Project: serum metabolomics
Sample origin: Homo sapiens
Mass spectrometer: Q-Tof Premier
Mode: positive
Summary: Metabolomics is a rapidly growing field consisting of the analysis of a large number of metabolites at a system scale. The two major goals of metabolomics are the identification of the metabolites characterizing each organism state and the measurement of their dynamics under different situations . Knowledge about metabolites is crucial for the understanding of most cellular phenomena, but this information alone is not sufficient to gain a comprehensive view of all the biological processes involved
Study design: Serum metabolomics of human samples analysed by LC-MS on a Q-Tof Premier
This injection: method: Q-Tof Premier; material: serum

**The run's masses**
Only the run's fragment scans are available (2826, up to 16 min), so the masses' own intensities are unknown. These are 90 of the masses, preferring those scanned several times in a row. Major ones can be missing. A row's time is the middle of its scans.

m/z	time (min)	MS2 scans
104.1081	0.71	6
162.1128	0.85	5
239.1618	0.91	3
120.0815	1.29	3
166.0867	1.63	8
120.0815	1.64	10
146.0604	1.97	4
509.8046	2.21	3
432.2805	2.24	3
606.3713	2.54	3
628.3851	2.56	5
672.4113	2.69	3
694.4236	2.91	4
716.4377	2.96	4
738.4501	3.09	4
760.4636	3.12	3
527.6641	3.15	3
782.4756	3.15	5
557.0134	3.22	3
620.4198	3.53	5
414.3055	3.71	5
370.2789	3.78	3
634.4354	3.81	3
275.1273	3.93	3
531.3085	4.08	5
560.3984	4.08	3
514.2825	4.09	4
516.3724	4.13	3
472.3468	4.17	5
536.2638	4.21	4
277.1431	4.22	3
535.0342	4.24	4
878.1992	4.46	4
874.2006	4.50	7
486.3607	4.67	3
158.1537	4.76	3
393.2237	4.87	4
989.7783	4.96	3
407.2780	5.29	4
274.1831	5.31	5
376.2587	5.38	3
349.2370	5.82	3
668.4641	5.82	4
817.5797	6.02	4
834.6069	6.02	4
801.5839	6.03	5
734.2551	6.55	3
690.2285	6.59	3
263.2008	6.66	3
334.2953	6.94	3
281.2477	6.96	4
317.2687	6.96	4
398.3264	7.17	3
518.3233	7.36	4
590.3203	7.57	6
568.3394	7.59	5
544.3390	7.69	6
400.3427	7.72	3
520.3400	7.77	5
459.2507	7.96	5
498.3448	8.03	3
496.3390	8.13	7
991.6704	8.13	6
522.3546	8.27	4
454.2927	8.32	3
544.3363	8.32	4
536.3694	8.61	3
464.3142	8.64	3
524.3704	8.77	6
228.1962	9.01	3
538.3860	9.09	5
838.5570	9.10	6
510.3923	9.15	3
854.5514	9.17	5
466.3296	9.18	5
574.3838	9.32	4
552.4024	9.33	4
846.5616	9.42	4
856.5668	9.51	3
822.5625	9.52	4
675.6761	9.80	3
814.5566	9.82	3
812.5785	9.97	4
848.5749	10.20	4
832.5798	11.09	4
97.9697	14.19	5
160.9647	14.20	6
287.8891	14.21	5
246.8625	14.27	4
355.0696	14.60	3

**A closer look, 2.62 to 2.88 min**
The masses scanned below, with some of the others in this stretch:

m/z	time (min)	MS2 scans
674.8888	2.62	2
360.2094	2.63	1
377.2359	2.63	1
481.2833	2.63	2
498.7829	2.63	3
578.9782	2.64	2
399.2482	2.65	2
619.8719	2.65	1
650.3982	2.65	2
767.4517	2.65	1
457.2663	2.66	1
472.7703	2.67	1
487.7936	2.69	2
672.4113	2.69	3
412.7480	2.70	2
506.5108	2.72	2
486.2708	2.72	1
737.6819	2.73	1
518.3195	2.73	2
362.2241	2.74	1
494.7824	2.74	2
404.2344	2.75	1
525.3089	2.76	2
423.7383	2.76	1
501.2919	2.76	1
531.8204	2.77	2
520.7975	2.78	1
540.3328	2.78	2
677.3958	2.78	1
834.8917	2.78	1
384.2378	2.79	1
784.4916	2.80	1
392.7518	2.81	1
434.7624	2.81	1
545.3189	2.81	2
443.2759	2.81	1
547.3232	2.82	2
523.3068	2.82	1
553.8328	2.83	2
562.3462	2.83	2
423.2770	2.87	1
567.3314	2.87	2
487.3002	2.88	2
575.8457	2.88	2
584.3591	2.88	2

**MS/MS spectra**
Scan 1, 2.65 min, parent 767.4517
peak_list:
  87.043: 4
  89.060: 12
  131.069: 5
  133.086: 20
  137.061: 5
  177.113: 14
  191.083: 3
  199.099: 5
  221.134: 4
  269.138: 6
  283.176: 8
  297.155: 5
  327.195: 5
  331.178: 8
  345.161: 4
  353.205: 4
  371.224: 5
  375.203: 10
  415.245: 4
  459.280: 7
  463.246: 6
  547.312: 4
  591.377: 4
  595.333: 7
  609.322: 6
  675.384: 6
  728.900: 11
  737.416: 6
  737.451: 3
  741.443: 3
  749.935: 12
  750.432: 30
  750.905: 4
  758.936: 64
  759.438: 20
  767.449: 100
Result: Precursor loses NH3 to 750.432. Fragments with one fitting formula: 89.060 C4H9O2+, 87.043 C4H7O2+. Possible markers: 89.060 (polyethylene glycol unit). No confident formula. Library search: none.

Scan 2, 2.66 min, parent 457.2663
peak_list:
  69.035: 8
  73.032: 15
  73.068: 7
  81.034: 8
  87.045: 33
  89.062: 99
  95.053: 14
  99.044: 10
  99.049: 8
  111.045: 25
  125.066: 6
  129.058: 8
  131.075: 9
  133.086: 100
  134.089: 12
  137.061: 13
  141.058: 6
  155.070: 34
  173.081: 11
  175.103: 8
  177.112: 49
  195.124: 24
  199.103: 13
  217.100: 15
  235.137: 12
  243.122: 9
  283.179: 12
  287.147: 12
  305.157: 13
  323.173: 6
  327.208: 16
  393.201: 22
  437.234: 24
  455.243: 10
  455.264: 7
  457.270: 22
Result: Ion formula probably C20H41O11+. This spectrum alone may not be enough to confirm it.
Chance of each structure for C20H40O11 [M+H]+: COCCOCCOCCOCCOCCOCCOCCOCCOCCC(=O)O, p=14% | COCCOCCOCCOCCOCCOCCOCCOCCOCC(=O)OC, p=6% | not listed, p=80%

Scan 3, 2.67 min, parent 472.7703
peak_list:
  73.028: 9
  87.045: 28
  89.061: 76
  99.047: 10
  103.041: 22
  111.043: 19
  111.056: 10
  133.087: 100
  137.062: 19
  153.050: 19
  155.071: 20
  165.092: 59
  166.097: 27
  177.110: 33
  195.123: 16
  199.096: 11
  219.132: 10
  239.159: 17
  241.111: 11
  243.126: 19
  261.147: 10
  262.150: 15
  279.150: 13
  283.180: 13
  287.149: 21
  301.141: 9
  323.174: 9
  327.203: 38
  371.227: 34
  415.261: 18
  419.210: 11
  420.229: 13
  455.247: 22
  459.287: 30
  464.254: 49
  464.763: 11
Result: Fragments with one fitting formula: 111.056 C5H7N2O+, 89.061 C4H9O2+, 87.045 C4H7O2+, 73.028 C3H5O2+. Possible markers: 89.061 (polyethylene glycol unit). No confident formula. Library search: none.

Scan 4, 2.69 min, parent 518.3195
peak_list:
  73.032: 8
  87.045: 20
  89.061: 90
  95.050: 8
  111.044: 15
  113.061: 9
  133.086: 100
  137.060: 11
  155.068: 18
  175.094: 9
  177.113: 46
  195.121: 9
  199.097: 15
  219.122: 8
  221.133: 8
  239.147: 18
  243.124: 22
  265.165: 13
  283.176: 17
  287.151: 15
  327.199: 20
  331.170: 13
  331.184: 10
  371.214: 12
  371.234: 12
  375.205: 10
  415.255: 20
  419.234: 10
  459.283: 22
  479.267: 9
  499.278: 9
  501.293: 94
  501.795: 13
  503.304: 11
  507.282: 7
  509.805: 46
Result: Precursor loses NH3 to 501.293. Fragments with one fitting formula: 89.061 C4H9O2+, 87.045 C4H7O2+. Possible markers: 89.061 (polyethylene glycol unit). No confident formula. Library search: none.

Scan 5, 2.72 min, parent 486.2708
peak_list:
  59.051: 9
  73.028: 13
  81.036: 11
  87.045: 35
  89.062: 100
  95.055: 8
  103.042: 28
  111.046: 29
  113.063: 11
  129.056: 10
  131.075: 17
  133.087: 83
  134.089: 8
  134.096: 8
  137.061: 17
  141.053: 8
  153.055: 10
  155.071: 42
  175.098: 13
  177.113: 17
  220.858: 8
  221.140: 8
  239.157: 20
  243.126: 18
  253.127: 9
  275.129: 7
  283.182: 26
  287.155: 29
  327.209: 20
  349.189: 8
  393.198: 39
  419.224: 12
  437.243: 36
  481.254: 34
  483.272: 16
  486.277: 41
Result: Fragments with one fitting formula: 111.046 C6H7O2+, 87.045 C4H7O2+, 73.028 C3H5O2+, 59.051 C3H7O+. No confident formula. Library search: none.

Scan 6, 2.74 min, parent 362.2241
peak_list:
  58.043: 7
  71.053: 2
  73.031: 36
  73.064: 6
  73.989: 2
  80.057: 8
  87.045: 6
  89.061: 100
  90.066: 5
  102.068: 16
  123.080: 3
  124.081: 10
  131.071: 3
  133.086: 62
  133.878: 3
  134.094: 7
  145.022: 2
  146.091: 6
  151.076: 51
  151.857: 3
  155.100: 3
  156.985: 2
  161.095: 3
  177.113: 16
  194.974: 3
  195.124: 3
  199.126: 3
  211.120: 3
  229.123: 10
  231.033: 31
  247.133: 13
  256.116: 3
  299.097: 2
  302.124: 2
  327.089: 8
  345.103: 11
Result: Fragments with one fitting formula: 89.061 C4H9O2+, 87.045 C4H7O2+. Possible markers: 89.061 (polyethylene glycol unit). No confident formula. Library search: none.

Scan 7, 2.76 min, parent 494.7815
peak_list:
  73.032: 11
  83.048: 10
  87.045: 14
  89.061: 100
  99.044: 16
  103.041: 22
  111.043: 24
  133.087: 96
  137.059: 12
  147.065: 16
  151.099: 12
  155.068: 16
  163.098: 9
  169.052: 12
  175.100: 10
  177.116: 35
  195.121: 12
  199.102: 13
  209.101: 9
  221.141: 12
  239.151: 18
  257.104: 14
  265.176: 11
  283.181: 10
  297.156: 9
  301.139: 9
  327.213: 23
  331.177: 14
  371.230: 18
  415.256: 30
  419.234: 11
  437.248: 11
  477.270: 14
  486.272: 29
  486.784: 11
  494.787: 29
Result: Fragments with one fitting formula: 89.061 C4H9O2+, 87.045 C4H7O2+. Possible markers: 89.061 (polyethylene glycol unit). No confident formula. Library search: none.

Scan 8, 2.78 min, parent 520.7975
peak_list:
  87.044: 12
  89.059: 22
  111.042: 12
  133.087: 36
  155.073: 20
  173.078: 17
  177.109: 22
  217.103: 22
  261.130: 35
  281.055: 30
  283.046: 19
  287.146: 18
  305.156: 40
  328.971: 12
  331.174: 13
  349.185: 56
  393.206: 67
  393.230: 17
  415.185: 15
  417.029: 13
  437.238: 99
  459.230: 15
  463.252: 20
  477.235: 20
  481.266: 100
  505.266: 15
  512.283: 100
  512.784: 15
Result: Fragments with one fitting formula: 89.059 C4H9O2+, 87.044 C4H7O2+. Possible markers: 89.059 (polyethylene glycol unit). No confident formula. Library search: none.

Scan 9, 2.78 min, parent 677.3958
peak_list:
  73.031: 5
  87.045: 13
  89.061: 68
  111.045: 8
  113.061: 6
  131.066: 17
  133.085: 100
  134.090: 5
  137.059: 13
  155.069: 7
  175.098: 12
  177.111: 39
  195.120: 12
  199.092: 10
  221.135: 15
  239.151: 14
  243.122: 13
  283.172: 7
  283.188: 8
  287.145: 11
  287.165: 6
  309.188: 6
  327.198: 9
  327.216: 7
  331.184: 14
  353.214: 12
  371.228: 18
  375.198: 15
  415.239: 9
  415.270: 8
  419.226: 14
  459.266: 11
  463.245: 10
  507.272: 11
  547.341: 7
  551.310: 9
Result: Fragments with one fitting formula: 113.061 C6H9O2+, 89.061 C4H9O2+, 87.045 C4H7O2+. Possible markers: 89.061 (polyethylene glycol unit). No confident formula. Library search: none.

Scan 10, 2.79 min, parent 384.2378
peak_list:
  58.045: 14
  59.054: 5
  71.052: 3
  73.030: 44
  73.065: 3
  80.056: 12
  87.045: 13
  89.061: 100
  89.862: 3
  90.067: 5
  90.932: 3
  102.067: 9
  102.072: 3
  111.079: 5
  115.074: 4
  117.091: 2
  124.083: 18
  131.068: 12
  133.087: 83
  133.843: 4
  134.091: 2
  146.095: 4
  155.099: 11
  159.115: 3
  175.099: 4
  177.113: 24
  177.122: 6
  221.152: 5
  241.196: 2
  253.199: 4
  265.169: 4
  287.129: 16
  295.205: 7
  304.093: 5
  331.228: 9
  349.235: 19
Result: Fragments with one fitting formula: 89.061 C4H9O2+, 87.045 C4H7O2+. Possible markers: 89.061 (polyethylene glycol unit). No confident formula. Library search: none.

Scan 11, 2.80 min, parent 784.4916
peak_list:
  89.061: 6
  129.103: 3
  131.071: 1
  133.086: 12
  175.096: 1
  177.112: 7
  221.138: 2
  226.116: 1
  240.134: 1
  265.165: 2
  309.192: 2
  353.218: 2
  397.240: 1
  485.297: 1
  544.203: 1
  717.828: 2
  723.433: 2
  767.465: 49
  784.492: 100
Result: Precursor loses NH3 to 767.465. Assigned product ions: 767.465 C34H71O18+, 177.112 C8H17O4+, 133.086 C6H13O3+. Likely formula C34H70O18 ([M+NH4]+, ion C34H74NO18+). Likely class: Organooxygen compounds.

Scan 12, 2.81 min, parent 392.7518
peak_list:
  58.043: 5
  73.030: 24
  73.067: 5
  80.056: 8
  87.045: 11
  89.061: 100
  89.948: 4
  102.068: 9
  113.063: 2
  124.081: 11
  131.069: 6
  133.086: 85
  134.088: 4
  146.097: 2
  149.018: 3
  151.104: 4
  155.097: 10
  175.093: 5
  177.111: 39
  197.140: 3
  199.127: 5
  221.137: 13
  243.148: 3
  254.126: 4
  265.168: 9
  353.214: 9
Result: Fragments with one fitting formula: 89.061 C4H9O2+, 87.045 C4H7O2+. Possible markers: 89.061 (polyethylene glycol unit). No confident formula. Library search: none.

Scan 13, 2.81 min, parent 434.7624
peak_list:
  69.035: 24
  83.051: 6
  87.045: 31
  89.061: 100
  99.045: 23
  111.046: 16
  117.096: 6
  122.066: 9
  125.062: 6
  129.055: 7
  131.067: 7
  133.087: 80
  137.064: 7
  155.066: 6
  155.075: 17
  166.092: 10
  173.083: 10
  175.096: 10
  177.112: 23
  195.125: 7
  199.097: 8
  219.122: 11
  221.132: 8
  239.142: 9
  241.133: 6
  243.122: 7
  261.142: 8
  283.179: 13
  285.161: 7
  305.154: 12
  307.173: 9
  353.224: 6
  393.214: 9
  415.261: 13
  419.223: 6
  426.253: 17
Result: Fragments with one fitting formula: 111.046 C6H7O2+, 89.061 C4H9O2+, 87.045 C4H7O2+, 69.035 C4H5O+. Possible markers: 89.061 (polyethylene glycol unit). No confident formula. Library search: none.

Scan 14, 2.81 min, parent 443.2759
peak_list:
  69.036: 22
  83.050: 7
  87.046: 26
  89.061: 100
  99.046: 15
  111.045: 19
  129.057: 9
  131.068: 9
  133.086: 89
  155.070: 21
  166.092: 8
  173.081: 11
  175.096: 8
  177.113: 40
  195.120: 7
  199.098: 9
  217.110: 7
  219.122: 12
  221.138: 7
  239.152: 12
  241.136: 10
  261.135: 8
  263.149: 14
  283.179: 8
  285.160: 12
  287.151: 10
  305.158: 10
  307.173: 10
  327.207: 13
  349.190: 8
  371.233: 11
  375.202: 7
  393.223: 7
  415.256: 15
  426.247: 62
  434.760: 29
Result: Fragments with one fitting formula: 99.046 C5H7O2+, 89.061 C4H9O2+, 87.046 C4H7O2+. Possible markers: 89.061 (polyethylene glycol unit). Tentative formulas, best first: C22H39N2O7+, score 0.29. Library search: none.

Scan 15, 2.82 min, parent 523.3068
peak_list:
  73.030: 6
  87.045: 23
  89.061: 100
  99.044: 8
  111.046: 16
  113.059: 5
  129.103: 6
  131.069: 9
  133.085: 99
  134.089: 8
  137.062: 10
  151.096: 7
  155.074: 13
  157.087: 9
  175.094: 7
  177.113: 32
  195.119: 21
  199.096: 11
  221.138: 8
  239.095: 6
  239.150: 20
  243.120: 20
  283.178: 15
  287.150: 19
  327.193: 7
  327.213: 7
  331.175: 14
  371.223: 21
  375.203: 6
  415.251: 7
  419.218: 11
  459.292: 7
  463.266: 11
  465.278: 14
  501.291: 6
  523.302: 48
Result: Fragments with one fitting formula: 89.061 C4H9O2+, 87.045 C4H7O2+, 73.030 C3H5O2+. Possible markers: 89.061 (polyethylene glycol unit). No confident formula. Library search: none.

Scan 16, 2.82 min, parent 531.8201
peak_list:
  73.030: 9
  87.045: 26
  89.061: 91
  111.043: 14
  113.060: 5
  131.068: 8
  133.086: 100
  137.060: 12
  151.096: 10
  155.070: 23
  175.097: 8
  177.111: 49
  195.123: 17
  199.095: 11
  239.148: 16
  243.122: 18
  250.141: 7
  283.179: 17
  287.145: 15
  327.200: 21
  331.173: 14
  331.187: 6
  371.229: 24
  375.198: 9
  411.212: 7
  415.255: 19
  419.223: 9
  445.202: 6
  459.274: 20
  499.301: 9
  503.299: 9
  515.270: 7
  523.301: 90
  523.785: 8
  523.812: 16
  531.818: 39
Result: Fragments with one fitting formula: 89.061 C4H9O2+, 87.045 C4H7O2+. Possible markers: 89.061 (polyethylene glycol unit). No confident formula. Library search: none.

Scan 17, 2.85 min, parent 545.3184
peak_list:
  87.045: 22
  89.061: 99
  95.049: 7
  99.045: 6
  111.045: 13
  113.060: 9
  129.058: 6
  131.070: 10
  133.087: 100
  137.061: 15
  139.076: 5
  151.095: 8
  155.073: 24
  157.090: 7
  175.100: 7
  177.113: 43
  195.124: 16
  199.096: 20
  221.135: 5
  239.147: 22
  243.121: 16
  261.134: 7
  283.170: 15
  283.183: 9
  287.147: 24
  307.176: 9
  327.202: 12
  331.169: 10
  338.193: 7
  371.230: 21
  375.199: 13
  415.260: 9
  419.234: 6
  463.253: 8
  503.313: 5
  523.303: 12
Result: Fragments with one fitting formula: 89.061 C4H9O2+, 87.045 C4H7O2+. Possible markers: 89.061 (polyethylene glycol unit). No confident formula. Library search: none.

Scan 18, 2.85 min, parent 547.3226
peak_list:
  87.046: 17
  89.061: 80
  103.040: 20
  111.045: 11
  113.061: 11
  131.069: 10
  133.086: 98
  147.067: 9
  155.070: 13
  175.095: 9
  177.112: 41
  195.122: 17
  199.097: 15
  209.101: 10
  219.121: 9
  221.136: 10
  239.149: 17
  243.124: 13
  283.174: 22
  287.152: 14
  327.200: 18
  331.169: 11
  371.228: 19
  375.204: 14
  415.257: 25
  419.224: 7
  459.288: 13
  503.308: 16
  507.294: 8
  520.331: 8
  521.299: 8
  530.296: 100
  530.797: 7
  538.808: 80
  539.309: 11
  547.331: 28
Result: Precursor loses NH3 to 530.296. Ion formula probably C32H43N4O4+. This spectrum alone may not be enough to confirm it.

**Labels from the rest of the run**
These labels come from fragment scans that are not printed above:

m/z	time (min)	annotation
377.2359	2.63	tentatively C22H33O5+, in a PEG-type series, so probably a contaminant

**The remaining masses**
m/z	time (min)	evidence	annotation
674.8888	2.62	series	probably an ethoxylated polymer, one of a series with steps of C2H4O
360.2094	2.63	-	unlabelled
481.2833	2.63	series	probably an ethoxylated polymer, one of a series with steps of C2H4O
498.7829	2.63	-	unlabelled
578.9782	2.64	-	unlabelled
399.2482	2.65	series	probably an ethoxylated polymer, one of a series with steps of C2H4O
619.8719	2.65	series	probably an ethoxylated polymer, one of a series with steps of C2H4O
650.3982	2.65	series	probably an ethoxylated polymer, one of a series with steps of C2H4O
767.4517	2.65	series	probably an ethoxylated polymer, one of a series with steps of C2H4O
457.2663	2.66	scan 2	tentatively C20H41O11+, in a PEG-type series, so probably a contaminant
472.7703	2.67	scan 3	unlabelled
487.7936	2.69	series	probably an ethoxylated polymer, one of a series with steps of C2H4O
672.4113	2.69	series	probably an ethoxylated polymer, one of a series with steps of C2H4O
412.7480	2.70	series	probably an ethoxylated polymer, one of a series with steps of C2H4O
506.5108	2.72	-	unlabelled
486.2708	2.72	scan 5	unlabelled
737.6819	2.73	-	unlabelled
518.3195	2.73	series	probably an ethoxylated polymer, one of a series with steps of C2H4O
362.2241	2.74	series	probably an ethoxylated polymer, one of a series with steps of C2H4O
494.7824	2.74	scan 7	unlabelled
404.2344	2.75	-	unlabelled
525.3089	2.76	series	probably an ethoxylated polymer, one of a series with steps of C2H4O
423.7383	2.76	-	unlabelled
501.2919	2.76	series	probably an ethoxylated polymer, one of a series with steps of C2H4O
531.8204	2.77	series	probably an ethoxylated polymer, one of a series with steps of C2H4O
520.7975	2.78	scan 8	unlabelled
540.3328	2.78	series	probably an ethoxylated polymer, one of a series with steps of C2H4O
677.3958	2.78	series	probably an ethoxylated polymer, one of a series with steps of C2H4O
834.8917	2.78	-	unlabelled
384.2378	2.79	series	probably an ethoxylated polymer, one of a series with steps of C2H4O
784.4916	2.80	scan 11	probably C34H70O18 [M+NH4]+
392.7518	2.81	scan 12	unlabelled
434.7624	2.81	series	probably an ethoxylated polymer, one of a series with steps of C2H4O
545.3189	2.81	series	probably an ethoxylated polymer, one of a series with steps of C2H4O
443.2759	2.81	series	probably an ethoxylated polymer, one of a series with steps of C2H4O
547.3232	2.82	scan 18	tentatively C32H43N4O4+
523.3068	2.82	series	probably an ethoxylated polymer, one of a series with steps of C2H4O
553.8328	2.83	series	probably an ethoxylated polymer, one of a series with steps of C2H4O
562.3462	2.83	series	probably an ethoxylated polymer, one of a series with steps of C2H4O
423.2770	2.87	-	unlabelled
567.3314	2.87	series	probably an ethoxylated polymer, one of a series with steps of C2H4O
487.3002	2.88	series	probably an ethoxylated polymer, one of a series with steps of C2H4O
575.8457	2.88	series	probably an ethoxylated polymer, one of a series with steps of C2H4O
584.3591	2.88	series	probably an ethoxylated polymer, one of a series with steps of C2H4O